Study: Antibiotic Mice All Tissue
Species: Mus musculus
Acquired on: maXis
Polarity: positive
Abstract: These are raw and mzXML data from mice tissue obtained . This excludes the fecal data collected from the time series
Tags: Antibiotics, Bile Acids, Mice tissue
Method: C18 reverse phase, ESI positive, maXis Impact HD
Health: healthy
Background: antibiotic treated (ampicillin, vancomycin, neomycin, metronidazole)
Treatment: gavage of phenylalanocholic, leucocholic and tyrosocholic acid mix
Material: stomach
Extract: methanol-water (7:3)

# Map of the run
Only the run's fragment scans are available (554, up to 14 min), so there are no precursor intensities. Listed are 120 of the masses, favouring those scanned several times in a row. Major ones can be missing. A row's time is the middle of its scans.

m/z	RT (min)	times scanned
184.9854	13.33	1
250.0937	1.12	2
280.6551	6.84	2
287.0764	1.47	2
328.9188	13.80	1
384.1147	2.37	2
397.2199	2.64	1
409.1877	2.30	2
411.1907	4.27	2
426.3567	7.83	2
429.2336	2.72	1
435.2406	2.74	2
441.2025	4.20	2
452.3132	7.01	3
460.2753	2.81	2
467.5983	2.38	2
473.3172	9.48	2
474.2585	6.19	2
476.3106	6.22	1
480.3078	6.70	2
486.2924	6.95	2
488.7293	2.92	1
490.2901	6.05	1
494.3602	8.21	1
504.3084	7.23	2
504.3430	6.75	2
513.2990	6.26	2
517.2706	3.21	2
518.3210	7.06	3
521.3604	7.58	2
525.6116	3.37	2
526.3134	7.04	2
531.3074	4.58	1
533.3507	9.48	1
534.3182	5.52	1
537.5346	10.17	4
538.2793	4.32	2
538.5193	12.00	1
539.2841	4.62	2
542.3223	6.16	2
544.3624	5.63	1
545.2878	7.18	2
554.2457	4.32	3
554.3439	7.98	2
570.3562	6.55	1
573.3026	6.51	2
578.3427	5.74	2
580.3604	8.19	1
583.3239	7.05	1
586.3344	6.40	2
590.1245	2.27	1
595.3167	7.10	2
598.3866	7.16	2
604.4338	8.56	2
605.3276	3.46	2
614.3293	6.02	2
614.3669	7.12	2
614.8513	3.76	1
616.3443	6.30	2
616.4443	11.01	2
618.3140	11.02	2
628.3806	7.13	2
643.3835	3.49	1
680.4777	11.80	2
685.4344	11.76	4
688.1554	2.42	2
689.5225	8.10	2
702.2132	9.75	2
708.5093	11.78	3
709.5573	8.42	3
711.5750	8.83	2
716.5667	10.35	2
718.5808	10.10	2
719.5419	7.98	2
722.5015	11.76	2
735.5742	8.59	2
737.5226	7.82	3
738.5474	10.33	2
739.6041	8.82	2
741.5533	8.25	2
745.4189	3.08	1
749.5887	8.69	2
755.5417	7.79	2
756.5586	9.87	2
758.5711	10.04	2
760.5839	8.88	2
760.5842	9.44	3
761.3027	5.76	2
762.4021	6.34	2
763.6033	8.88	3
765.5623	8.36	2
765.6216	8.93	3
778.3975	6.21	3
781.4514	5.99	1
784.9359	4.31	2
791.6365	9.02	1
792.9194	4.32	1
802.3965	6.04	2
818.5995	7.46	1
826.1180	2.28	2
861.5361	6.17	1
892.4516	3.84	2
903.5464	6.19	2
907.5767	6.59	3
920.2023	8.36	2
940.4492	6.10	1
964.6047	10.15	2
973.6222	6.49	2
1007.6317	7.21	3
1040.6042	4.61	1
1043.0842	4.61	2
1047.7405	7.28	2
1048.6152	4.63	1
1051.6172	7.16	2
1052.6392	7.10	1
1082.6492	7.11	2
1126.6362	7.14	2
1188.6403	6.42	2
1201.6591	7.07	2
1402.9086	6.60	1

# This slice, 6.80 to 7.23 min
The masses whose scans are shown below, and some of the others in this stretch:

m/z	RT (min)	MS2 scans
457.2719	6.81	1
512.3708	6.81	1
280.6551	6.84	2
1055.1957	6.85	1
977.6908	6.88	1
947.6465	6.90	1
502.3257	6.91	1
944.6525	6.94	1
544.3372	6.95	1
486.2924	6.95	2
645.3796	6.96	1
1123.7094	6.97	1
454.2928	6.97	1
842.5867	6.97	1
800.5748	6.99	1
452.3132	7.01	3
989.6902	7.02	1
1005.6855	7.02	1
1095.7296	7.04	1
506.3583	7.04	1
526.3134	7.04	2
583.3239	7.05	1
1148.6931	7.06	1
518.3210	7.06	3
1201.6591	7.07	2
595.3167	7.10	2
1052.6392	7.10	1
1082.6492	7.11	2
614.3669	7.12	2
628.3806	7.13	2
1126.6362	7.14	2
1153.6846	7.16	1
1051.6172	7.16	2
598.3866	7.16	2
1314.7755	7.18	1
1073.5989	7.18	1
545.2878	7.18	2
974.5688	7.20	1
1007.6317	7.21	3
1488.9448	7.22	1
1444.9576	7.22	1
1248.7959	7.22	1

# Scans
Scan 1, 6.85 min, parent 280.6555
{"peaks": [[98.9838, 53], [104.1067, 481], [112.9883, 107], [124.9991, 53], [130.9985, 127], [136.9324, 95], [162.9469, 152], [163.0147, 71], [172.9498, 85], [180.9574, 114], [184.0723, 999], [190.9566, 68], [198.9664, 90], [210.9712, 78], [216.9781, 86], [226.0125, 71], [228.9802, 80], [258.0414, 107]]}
Reads as inorganic or metal-containing ion. This scan alone may not settle the call.

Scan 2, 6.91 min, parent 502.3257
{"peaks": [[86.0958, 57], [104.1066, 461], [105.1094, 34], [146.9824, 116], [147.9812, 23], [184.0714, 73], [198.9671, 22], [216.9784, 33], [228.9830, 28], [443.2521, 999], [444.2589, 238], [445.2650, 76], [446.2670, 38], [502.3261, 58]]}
Tentative: LPC O-16:1 (C24H50NO6P, [M+Na]+). Compound class: ether lysophosphatidylcholine.
Fragment ions:
  86.0958: C5H12N+
  104.1066: C5H14NO+
  146.9824: C2H5NaO4P+
  443.2521: C21H41NaO6P+ (C3H9N lost)
  502.3261: C24H50NNaO6P+ precursor

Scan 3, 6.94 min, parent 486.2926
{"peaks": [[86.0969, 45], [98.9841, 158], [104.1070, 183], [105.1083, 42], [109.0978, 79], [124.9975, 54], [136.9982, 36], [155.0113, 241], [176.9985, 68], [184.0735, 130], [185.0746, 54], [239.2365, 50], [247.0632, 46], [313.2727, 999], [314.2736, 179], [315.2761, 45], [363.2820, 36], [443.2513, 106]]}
A weak lead: LPE O-18:2, C23H46NO6P, [M+Na]+. This scan alone may not settle the call.
Fragment ions:
  86.0969: C5H12N+
  104.1070: C5H14NO+
  239.2365: C16H31O+
  313.2727: C19H37O3+ (C4H9NNaO3P lost)
  443.2513: C21H41NaO6P+ (C2H5N lost)

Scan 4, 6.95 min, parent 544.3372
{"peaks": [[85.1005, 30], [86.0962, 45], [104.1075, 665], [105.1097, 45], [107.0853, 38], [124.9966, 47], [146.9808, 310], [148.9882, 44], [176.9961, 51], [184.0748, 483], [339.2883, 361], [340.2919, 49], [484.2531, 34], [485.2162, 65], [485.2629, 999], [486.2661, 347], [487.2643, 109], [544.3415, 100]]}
C26H52NNaO7P+; most likely C26H52NO7P as [M+Na]+. No structure assigned. Class: Glycerophospholipids.
Fragment ions:
  86.0962: C5H12N+
  104.1075: C5H14NO+
  146.9808: C2H5NaO4P+
  184.0748: C12H10NO+
  339.2883: C21H39O3+
  485.2629: C23H43NaO7P+ (C3H9N lost)
  544.3415: C26H52NNaO7P+ precursor

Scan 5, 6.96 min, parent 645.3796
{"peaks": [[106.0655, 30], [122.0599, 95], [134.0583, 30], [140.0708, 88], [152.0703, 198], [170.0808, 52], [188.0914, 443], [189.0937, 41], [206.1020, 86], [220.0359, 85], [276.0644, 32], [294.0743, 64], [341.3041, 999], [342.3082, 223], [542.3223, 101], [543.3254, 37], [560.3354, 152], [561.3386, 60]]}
Low-mass fragments fit 170.0808 C8H12NO3+, 152.0703 C8H10NO2+, 140.0708 C7H10NO2+, 122.0599 C7H8NO+.

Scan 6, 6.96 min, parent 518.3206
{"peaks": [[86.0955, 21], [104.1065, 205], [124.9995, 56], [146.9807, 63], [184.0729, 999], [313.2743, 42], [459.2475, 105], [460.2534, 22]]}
Composition C24H50NNaO7P+; not identified further. Class: Glycerophospholipids.
Fragment ions:
  104.1065: C5H14NO+
  146.9807: C2H5NaO4P+
  313.2743: C19H37O3+
  459.2475: C21H41NaO7P+ (C3H9N lost)

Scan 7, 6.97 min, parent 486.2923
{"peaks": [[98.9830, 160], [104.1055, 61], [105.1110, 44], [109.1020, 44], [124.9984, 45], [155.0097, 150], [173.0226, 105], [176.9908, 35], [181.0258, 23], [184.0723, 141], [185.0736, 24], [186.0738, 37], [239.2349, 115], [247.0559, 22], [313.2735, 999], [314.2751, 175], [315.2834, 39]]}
Composition C23H46NNaO6P+; not identified further. This scan alone may not settle the call.
Fragment ions:
  313.2735: C19H37O3+ (C4H9NNaO3P lost)

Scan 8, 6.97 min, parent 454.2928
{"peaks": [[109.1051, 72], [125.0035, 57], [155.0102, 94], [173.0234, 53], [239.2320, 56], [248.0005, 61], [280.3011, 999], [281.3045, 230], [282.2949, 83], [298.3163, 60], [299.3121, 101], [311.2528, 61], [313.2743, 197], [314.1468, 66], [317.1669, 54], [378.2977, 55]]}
Ion formula probably C21H45NO7P+.

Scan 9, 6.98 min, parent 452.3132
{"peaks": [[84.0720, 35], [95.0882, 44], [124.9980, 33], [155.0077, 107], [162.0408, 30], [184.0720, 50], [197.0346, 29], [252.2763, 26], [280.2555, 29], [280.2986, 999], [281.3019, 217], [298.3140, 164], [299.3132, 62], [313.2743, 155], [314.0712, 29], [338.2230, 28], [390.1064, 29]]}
C22H47NO6P+; most likely C22H46NO6P as [M+H]+. No structure assigned. Class: Glycerophospholipids. This scan alone may not settle the call.
Fragment ions:
  184.0720: C5H15NO4P+
  280.2986: C19H38N+ (C3H9O6P lost)
  313.2743: C19H37O3+ (C3H10NO3P lost)

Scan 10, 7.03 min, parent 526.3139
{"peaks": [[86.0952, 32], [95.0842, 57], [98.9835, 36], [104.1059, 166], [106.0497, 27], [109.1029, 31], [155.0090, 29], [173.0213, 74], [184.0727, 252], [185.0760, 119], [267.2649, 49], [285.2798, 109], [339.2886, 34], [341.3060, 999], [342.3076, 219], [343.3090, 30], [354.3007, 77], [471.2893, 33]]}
A weak lead: LPS 18:0, C24H48NO9P, [M+H]+.
Fragment ions:
  104.1059: C5H14NO+
  173.0213: C3H10O6P+
  184.0727: C5H15NO4P+
  341.3060: C21H41O3+ (C3H8NO6P lost)
  354.3007: C21H40NO3+ (C3H9O6P lost)

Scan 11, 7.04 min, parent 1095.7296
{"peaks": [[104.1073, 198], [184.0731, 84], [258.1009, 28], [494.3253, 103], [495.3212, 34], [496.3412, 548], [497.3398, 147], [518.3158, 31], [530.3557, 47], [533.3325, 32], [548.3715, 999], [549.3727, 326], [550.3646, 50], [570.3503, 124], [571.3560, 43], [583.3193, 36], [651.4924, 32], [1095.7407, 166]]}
Ion formula probably C56H109N2O14P2+. Another ion of the same compound would help confirm this. Some main peaks are unassigned, so the spectrum may be mixed.

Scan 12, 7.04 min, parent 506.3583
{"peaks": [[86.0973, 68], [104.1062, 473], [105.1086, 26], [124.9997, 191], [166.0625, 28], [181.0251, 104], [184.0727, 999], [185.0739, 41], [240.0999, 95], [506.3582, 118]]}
A weak lead: LPC O-18:2, C26H52NO6P, [M+H]+.
Fragment ions:
  104.1062: C5H14NO+
  124.9997: C2H6O4P+
  181.0251: C5H10O5P+
  184.0727: C5H15NO4P+
  240.0999: C8H19NO5P+
  506.3582: C26H53NO6P+ precursor

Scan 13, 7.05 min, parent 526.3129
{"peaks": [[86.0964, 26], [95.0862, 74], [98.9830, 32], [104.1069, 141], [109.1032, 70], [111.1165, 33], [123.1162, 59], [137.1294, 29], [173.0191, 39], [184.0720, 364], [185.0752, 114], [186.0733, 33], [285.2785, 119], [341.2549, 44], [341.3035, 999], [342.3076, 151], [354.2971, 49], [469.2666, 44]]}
A weak lead: LPS 18:0, C24H48NO9P, [M+H]+.
Fragment ions:
  95.0862: C7H11+
  104.1069: C5H14NO+
  123.1162: C9H15+
  184.0720: C5H15NO4P+
  285.2785: C18H37O2+
  341.3035: C21H41O3+ (C3H8NO6P lost)

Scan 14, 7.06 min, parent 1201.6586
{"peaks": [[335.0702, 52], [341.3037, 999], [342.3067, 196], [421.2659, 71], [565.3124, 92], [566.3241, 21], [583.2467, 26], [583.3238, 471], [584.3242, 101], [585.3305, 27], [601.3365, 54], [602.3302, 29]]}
Ion formula probably C54H107O24P2+.
Fragment ions:
  341.3037: C21H41O3+

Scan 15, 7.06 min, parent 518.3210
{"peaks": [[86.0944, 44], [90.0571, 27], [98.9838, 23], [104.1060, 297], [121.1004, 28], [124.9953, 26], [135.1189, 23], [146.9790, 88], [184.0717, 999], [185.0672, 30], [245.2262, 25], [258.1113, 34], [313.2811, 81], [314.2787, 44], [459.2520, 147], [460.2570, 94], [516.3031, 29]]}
C26H49NO7P+; most likely C26H48NO7P as [M+H]+. No structure assigned. Class: Glycerophospholipids.
Fragment ions:
  104.1060: C5H14NO+

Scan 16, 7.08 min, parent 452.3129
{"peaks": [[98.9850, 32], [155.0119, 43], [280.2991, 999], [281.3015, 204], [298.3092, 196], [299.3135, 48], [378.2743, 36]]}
A weak lead: LPE O-17:1, C22H46NO6P, [M+H]+.
Fragment ions:
  280.2991: C19H38N+ (C3H9O6P lost)
  298.3092: C19H40NO+ (C3H7O5P lost)

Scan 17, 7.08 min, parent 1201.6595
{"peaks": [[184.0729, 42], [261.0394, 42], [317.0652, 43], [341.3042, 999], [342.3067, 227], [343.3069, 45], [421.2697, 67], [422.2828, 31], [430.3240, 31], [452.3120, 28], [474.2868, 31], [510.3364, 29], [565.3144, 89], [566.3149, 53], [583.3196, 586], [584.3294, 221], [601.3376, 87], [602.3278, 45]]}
Ion formula probably C54H107O24P2+.

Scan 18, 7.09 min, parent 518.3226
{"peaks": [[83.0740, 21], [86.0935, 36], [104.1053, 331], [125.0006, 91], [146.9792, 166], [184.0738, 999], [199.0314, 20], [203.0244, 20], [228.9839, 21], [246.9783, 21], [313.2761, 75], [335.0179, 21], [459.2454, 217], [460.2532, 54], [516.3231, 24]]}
Composition C24H50NNaO7P+; not identified further.
Fragment ions:
  459.2454: C21H41NaO7P+ (C3H9N lost)

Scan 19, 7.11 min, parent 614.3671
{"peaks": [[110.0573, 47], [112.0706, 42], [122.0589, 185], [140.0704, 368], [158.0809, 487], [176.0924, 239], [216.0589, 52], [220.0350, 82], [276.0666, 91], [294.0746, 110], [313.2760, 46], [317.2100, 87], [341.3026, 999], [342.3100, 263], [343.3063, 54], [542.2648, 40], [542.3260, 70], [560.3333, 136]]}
Neutral losses: 3 H2O to 560.3333. Low-mass fragments fit 158.0809 C7H12NO3+, 140.0704 C7H10NO2+.

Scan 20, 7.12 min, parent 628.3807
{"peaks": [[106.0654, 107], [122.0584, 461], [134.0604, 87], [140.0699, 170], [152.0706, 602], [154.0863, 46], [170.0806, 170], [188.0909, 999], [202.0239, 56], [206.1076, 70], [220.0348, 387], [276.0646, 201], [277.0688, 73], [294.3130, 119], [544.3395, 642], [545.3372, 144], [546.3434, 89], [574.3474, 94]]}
Low-mass fragments fit 152.0706 C8H10NO2+, 106.0654 C7H8N+.

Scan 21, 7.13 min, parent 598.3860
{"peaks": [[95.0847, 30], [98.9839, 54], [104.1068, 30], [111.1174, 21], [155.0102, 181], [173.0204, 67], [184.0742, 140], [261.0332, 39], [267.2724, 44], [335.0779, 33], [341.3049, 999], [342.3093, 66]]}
Composition C32H57NO7P+; not identified further. Class: Glycerophospholipids. This scan alone may not settle the call.
Fragment ions:
  98.9839: H4O4P+
  155.0102: C3H8O5P+
  173.0204: C3H10O6P+
  341.3049: C21H41O3+

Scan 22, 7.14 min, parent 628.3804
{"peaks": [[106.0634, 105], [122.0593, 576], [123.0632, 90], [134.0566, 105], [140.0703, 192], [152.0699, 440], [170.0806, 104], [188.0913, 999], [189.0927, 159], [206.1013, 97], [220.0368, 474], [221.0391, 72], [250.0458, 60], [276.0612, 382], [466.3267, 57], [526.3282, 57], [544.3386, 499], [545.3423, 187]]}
Low-mass fragments fit 140.0703 C7H10NO2+. Formula candidates: C34H55NNaO8+ 0.12.

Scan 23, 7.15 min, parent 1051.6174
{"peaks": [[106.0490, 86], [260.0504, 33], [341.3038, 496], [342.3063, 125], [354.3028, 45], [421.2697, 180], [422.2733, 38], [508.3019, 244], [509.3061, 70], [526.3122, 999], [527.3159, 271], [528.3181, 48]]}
Composition C48H97N2O18P2+; not identified further. Some main peaks are unassigned, so the spectrum may be mixed.

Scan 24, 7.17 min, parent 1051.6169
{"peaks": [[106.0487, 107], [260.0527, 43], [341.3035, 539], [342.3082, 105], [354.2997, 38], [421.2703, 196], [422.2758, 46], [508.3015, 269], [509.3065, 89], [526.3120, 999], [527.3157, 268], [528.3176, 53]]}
Composition C48H97N2O18P2+; not identified further. Some main peaks are unassigned, so the spectrum may be mixed.

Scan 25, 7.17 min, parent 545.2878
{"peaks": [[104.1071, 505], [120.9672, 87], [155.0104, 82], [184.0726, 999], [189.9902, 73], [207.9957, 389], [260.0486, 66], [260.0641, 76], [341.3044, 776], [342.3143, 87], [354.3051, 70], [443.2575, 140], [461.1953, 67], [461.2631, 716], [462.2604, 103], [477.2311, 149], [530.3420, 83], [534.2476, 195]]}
Low-mass fragments fit 104.1071 C5H14NO+. Formula candidates: C26H45N2O8S+ 0.09.

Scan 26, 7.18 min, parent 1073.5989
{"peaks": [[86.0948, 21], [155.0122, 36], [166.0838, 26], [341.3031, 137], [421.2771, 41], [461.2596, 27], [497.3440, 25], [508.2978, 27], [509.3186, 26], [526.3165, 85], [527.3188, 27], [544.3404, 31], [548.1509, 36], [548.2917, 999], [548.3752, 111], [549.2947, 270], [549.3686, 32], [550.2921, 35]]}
Ion formula probably C48H96N2NaO18P2+. Some main peaks are unassigned, so the spectrum may be mixed.

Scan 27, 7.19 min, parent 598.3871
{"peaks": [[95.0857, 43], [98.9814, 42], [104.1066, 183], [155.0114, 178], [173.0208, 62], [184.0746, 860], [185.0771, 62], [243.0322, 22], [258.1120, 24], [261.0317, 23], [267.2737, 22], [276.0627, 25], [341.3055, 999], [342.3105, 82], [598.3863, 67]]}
A weak lead: LPC 24:5, C32H56NO7P, [M+H]+. This scan alone may not settle the call.
Fragment ions:
  95.0857: C7H11+
  104.1066: C5H14NO+
  173.0208: C3H10O6P+
  184.0746: C12H10NO+
  341.3055: C21H41O3+
  598.3863: C32H57NO7P+ precursor

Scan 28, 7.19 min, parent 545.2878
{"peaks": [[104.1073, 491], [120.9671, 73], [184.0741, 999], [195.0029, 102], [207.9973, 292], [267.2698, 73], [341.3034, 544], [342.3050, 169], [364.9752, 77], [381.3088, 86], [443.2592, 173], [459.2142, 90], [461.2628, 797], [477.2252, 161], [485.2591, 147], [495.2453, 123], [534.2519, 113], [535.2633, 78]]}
Neutral losses: C5H8 to 477.2252. Low-mass fragments fit 104.1073 C5H14NO+.

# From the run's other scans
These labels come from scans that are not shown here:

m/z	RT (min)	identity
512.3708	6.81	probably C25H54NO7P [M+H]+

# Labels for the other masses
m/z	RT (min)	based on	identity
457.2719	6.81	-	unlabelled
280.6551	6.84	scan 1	probably an inorganic or metal-containing ion
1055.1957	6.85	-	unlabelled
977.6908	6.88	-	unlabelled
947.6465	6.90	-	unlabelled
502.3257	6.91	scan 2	tentatively LPC O-16:1 or an isomer, C24H50NO6P [M+Na]+
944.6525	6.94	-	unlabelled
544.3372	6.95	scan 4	probably C26H52NO7P [M+Na]+
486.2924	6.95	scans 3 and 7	tentatively LPE O-18:2, C23H46NO6P [M+Na]+
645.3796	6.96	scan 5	unlabelled
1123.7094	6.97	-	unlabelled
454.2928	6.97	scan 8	tentatively C21H45NO7P+
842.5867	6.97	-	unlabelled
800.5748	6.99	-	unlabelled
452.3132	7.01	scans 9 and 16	tentatively LPE O-17:1, C22H46NO6P [M+H]+
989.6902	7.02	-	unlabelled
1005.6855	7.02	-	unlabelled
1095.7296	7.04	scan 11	tentatively C56H109N2O14P2+ (the spectrum may be mixed)
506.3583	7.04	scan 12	tentatively LPC O-18:2, C26H52NO6P [M+H]+
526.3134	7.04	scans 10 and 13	tentatively LPS 18:0, C24H48NO9P [M+H]+
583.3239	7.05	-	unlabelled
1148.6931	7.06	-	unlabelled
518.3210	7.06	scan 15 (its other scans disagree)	probably C26H48NO7P [M+H]+
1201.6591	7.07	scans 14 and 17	tentatively C54H107O24P2+
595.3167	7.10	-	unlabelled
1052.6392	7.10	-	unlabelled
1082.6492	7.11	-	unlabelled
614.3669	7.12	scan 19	unlabelled
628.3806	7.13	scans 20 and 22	unlabelled
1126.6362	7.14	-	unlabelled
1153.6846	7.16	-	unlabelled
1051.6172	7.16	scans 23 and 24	probably C48H97N2O18P2+ (the spectrum may be mixed)
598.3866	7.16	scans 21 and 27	tentatively LPC 24:5, C32H56NO7P [M+H]+
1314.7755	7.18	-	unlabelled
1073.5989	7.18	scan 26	tentatively C48H96N2NaO18P2+ (the spectrum may be mixed)
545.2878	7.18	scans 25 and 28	unlabelled
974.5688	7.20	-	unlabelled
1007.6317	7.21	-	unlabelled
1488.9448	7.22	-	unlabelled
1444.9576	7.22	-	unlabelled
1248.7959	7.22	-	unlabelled